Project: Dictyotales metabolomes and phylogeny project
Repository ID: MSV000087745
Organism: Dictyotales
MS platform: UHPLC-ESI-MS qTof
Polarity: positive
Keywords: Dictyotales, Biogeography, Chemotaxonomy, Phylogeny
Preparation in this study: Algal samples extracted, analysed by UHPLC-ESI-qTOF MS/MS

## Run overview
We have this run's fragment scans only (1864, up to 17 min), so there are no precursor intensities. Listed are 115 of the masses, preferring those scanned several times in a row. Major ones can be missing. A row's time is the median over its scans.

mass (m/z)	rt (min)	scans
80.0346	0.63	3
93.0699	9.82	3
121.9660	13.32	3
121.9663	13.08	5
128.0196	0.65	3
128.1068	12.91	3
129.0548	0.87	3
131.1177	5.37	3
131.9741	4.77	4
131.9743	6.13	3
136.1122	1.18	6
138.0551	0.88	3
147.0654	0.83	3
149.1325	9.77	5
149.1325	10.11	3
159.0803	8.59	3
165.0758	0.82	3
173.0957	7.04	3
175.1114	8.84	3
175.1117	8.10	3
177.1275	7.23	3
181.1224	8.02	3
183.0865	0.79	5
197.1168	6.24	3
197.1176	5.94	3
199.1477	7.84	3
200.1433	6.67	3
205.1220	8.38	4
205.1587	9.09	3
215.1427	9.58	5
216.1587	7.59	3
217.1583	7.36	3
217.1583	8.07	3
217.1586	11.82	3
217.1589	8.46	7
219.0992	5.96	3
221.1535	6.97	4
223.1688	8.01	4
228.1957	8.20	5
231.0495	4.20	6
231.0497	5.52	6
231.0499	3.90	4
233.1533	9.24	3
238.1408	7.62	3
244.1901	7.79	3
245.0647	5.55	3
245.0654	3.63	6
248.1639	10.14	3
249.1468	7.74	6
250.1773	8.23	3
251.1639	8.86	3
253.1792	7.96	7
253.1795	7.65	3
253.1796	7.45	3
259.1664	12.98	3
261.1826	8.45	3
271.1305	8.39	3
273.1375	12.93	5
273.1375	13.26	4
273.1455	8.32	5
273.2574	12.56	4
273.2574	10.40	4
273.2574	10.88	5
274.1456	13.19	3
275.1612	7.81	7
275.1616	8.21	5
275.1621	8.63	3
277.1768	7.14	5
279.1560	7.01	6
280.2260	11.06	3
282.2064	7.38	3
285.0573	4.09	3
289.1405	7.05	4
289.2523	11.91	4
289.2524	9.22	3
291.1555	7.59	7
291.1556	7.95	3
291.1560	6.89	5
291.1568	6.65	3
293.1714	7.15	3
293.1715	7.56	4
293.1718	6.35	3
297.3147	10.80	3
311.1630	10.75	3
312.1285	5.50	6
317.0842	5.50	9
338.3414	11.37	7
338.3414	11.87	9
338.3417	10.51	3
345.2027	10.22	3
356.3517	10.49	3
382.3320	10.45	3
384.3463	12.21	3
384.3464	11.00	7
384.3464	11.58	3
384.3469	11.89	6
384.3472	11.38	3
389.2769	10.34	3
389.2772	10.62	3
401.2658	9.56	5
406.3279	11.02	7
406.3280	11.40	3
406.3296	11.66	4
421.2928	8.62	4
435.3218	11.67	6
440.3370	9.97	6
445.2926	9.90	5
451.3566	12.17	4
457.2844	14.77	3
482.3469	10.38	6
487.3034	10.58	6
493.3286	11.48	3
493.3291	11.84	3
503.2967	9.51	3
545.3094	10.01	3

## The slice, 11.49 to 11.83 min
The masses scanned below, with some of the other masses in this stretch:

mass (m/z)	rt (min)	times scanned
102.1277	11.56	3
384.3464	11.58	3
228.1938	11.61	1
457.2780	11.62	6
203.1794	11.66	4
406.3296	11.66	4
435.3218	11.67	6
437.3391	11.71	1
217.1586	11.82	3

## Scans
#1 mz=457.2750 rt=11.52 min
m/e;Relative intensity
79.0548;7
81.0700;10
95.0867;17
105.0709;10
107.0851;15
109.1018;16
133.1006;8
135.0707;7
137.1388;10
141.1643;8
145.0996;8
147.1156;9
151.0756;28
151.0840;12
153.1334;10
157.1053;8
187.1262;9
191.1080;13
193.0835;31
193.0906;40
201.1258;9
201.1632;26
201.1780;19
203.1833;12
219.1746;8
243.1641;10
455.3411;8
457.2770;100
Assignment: Low-mass fragments fit 151.0756 C9H11O2+, 133.1006 C10H13+, 107.0851 C8H11+, 81.0700 C6H9+.

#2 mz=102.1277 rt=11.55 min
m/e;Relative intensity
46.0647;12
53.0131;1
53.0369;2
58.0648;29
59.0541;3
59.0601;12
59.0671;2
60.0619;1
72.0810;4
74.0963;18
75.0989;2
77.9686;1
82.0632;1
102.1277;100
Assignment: Likely Triethylamine, CCN(CC)CC (C6H15N, [M+H]+). (p = 0.82). Class: Organonitrogen compounds.
Peaks:
m/z 46.0647 C2H8N+ (loss of C4H8)
m/z 58.0648 C3H8N+ (loss of C3H8)
m/z 72.0810 C4H10N+ (loss of C2H6)
m/z 74.0963 C4H12N+ (loss of C2H4)
m/z 102.1277 C6H16N+ precursor
Candidates for C6H15N [M+H]+, with the chance of each:
Triethylamine, CCN(CC)CC, p=0.82
not listed, p=0.18

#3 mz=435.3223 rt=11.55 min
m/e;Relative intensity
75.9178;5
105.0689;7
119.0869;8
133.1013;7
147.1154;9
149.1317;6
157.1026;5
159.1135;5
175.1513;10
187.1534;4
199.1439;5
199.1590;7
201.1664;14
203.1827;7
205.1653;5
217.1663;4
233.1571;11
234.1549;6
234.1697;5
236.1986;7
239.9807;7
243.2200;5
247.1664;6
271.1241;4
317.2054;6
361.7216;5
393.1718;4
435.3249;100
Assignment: Best ion formula, uncertain: C28H44NaO2+.

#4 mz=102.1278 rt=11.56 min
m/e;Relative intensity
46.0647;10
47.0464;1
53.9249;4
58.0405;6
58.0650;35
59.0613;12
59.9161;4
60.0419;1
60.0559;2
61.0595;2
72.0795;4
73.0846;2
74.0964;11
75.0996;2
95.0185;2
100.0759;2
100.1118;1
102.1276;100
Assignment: Best ion formula, uncertain: C6H16N+. The call may need more than this one scan. (p = 0.71).
Peaks:
m/z 46.0647 C2H8N+ (loss of C4H8)
m/z 58.0650 C3H8N+ (loss of C3H8)
m/z 74.0964 C4H12N+ (loss of C2H4)
m/z 102.1276 C6H16N+ precursor
Candidates for C6H15N [M+H]+, with the chance of each:
Triethylamine, CCN(CC)CC, p=0.52
not listed, p=0.48

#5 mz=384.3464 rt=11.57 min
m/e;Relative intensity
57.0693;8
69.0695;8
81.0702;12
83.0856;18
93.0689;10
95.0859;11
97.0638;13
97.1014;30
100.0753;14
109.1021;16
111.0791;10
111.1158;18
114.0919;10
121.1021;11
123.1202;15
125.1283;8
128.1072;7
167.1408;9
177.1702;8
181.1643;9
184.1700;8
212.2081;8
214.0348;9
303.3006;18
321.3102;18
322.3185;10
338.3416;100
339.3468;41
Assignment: The ion is C23H46NO3+. A better scan would help confirm this. (p = 0.98).
Peaks:
m/z 57.0693 C4H9+
m/z 69.0695 C5H9+
m/z 81.0702 C6H9+
m/z 83.0856 C6H11+
m/z 93.0689 C7H9+
m/z 95.0859 C7H11+
m/z 97.0638 C6H9O+
m/z 97.1014 C7H13+
m/z 100.0753 C5H10NO+
m/z 109.1021 C8H13+
m/z 111.1158 C8H15+
m/z 114.0919 C6H12NO+
m/z 128.1072 C7H14NO+
m/z 184.1700 C11H22NO+
m/z 338.3416 C22H44NO+ (loss of CH2O2)

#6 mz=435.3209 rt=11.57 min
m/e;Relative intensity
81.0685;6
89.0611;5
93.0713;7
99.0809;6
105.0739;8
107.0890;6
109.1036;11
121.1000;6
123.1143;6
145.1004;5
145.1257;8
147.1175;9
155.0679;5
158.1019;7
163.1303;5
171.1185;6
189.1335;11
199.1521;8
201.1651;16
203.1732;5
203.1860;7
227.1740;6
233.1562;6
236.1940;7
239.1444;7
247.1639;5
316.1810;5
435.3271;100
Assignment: Unassigned.

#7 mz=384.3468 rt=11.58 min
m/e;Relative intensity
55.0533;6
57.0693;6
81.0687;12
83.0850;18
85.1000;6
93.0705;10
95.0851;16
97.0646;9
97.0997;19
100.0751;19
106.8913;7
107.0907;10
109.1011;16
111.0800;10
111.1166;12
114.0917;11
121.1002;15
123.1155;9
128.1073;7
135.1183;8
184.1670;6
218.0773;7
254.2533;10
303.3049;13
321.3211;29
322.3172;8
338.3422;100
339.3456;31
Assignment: Ion C23H46NO3+, likely [M+H]+ of C23H45NO3; structure open. (p = 0.78).
Peaks:
m/z 55.0533 C4H7+
m/z 57.0693 C4H9+
m/z 83.0850 C6H11+
m/z 93.0705 C7H9+
m/z 95.0851 C7H11+
m/z 97.0646 C6H9O+
m/z 100.0751 C5H10NO+
m/z 109.1011 C8H13+
m/z 111.0800 C7H11O+
m/z 111.1166 C8H15+
m/z 114.0917 C6H12NO+
m/z 121.1002 C9H13+
m/z 128.1073 C7H14NO+
m/z 303.3049 C22H39+
m/z 338.3422 C22H44NO+ (loss of CH2O2)

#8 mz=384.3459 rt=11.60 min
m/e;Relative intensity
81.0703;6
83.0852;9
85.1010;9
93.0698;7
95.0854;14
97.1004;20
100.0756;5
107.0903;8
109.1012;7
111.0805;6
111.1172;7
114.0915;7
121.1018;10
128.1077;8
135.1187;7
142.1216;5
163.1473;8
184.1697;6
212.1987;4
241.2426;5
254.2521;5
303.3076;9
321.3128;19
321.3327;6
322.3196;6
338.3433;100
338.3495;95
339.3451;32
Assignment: The ion is C23H46NO3+. A better scan would help confirm this.

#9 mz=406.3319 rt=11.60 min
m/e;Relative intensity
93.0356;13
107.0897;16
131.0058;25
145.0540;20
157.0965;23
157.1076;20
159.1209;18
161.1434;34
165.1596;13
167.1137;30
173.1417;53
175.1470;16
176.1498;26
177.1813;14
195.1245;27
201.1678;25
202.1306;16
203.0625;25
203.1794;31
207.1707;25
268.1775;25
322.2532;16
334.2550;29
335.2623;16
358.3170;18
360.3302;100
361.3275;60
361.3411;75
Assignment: Comes out with scan 7, and the two masses fit one molecule, C23H45NO3, as [M+H]+ there and [M+Na]+ here. Going by this scan only: Low-mass fragments fit 157.0965 C7H13N2O2+.

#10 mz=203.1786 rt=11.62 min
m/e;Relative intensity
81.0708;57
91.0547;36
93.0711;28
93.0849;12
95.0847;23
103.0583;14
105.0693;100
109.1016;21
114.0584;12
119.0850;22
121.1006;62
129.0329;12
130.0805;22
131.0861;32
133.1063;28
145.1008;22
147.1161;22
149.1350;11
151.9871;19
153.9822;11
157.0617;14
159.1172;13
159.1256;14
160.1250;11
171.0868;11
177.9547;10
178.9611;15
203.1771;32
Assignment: The ion is C15H23+. (p = 0.99).
Peaks:
m/z 91.0547 C7H7+
m/z 95.0847 C7H11+
m/z 105.0693 C8H9+ (loss of C7H14)
m/z 109.1016 C8H13+ (loss of C7H10)
m/z 119.0850 C9H11+ (loss of C6H12)
m/z 121.1006 C9H13+ (loss of C6H10)
m/z 131.0861 C10H11+ (loss of C5H12)
m/z 145.1008 C11H13+ (loss of C4H10)
m/z 147.1161 C11H15+ (loss of C4H8)
m/z 159.1172 C12H15+ (loss of C3H8)
m/z 160.1250 C12H16+•
m/z 203.1771 C15H23+ precursor
Candidates for C15H24O [M+H-H2O]+, with the chance of each:
b-Caryophyllene oxide, C=C1CCC2OC2(C)CCC2C1CC2(C)C, p=0.26
not listed, p=0.74

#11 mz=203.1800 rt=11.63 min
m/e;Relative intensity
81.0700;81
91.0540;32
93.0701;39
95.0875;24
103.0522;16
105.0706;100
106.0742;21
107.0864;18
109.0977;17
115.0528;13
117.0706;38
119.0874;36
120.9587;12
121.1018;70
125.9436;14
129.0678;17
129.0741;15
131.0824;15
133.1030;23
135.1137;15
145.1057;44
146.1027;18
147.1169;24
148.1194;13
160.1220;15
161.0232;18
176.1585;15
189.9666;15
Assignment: Neutral losses: C4H8 to 147.1169. Low-mass fragments fit 147.1169 C11H15+, 93.0701 C7H9+, 91.0540 C7H7+, 81.0700 C6H9+.

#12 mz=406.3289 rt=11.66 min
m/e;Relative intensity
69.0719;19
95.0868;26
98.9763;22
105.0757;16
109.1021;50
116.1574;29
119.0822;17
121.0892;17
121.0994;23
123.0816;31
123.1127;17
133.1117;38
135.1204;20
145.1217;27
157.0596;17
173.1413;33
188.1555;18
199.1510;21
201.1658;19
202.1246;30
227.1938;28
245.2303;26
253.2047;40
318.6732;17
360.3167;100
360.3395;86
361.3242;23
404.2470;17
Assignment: Appears at about the same time as scan 7, and together they fit one molecule, C23H45NO3, as [M+H]+ there and [M+Na]+ here. From this scan alone: Low-mass fragments fit 145.1217 C8H17O2+.

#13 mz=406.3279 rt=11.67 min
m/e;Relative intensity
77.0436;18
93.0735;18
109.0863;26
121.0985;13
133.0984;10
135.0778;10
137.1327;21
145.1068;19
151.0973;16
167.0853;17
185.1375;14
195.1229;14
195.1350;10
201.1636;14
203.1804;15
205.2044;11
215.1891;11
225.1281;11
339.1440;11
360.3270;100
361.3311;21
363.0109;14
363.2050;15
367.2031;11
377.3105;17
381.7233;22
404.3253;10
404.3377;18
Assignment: Comes out with scan 7, and the two masses fit one molecule, C23H45NO3, as [M+H]+ there and [M+Na]+ here. Without that clue: Low-mass fragments fit 151.0973 C7H11N4+, 137.1327 C10H17+.

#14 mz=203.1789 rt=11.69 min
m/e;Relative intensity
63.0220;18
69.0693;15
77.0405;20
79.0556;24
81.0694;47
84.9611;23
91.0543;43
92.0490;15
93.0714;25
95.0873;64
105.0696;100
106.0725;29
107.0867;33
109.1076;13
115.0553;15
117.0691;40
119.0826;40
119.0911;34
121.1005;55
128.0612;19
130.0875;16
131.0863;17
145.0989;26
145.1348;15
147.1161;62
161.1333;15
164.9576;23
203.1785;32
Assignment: The ion is C15H23+.

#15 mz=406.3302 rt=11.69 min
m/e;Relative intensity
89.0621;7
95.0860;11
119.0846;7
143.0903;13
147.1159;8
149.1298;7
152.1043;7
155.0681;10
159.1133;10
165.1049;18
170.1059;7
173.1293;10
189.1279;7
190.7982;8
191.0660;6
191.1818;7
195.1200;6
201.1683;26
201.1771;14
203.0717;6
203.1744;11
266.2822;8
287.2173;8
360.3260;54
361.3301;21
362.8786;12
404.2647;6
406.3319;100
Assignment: Comes out with scan 7, and together they fit one molecule, C23H45NO3, as [M+H]+ there and [M+Na]+ here. From this scan alone: The ion is C25H44NO3+.

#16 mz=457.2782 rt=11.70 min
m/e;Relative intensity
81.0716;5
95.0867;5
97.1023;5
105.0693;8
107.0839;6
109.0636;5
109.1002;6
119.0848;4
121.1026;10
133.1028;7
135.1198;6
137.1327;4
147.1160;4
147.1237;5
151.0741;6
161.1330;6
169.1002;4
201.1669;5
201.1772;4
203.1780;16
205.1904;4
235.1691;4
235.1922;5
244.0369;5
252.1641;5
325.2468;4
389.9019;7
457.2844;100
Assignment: Low-mass fragments fit 147.1237 C5H15N4O+, 137.1327 C10H17+, 105.0693 C8H9+.

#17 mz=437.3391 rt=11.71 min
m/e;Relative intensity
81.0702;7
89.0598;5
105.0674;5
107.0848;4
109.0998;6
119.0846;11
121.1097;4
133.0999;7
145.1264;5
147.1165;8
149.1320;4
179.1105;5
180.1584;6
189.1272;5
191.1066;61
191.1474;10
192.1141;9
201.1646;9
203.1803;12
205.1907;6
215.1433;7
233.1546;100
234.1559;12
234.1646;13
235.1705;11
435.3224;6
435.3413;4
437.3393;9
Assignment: Low-mass fragments fit 147.1165 C11H15+, 81.0702 C6H9+.

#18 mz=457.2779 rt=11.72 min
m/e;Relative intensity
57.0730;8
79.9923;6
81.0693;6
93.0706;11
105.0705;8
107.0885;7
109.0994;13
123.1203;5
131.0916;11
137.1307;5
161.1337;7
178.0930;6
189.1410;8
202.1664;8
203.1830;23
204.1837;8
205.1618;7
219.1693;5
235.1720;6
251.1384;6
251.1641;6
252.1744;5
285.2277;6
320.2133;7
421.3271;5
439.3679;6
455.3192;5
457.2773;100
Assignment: Best ion formula, uncertain: C24H41O8+. A better scan would help confirm this.

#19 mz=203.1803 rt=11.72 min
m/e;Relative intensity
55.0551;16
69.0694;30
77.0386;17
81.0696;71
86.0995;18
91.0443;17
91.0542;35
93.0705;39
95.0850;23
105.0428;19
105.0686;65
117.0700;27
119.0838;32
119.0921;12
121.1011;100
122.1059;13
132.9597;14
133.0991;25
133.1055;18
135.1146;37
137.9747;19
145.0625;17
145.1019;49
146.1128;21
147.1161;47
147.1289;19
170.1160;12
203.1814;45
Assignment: Low-mass fragments fit 121.1011 C9H13+, 117.0700 C9H9+, 95.0850 C7H11+, 91.0542 C7H7+, 81.0696 C6H9+, 77.0386 C6H5+, 69.0694 C5H9+.

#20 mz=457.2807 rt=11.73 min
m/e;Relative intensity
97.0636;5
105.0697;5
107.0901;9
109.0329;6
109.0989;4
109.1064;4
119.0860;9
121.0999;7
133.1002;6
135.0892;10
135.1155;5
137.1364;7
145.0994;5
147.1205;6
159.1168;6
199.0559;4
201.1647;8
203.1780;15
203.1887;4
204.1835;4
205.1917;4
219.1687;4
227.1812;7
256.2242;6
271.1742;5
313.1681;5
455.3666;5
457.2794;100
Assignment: Low-mass fragments fit 159.1168 C12H15+, 105.0697 C8H9+.

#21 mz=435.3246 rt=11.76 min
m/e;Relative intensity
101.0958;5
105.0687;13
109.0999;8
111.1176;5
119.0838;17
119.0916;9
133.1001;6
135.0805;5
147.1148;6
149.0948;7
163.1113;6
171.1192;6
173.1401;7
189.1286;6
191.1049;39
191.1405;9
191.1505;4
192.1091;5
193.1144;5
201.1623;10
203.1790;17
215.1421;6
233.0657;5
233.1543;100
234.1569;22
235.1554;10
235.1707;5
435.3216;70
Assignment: Low-mass fragments fit 163.1113 C11H15O+, 101.0958 C6H13O+.

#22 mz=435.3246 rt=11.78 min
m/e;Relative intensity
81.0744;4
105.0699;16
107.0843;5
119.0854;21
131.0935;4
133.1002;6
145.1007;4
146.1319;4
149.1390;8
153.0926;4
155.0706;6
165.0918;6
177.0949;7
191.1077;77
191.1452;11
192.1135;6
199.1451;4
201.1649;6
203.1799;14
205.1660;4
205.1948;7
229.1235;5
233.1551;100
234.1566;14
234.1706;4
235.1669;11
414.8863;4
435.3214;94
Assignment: Low-mass fragments fit 155.0706 C8H11O3+, 149.1390 C5H17N4O+, 119.0854 C9H11+, 105.0699 C8H9+.

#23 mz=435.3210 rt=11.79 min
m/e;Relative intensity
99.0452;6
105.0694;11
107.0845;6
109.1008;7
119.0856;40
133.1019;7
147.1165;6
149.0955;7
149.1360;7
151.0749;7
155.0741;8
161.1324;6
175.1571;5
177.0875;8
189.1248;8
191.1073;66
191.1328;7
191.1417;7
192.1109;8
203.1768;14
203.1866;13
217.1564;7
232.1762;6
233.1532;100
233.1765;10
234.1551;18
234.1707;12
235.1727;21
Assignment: Low-mass fragments fit 161.1324 C12H17+, 149.0955 C10H13O+, 147.1165 C11H15+, 119.0856 C9H11+, 109.1008 C8H13+, 105.0694 C8H9+.

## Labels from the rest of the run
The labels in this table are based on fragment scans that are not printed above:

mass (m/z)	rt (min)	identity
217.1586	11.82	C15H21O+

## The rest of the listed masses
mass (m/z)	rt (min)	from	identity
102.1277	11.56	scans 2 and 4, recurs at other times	likely Triethylamine, C6H15N [M+H]+, usually a lab contaminant (perhaps background, or a peak's tail)
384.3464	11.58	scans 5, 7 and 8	probably C23H45NO3 [M+H]+
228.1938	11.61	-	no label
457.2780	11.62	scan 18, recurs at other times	tentatively C24H41O8+ (perhaps background, or a peak's tail)
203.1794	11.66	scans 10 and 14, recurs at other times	C15H23+ (perhaps background, or a peak's tail)
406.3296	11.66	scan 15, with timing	probably C25H44NO3+, though it may just be [M+Na]+ of the molecule that gives 384.3464 (C23H45NO3)
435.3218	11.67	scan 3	tentatively C28H44NaO2+
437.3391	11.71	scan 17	no label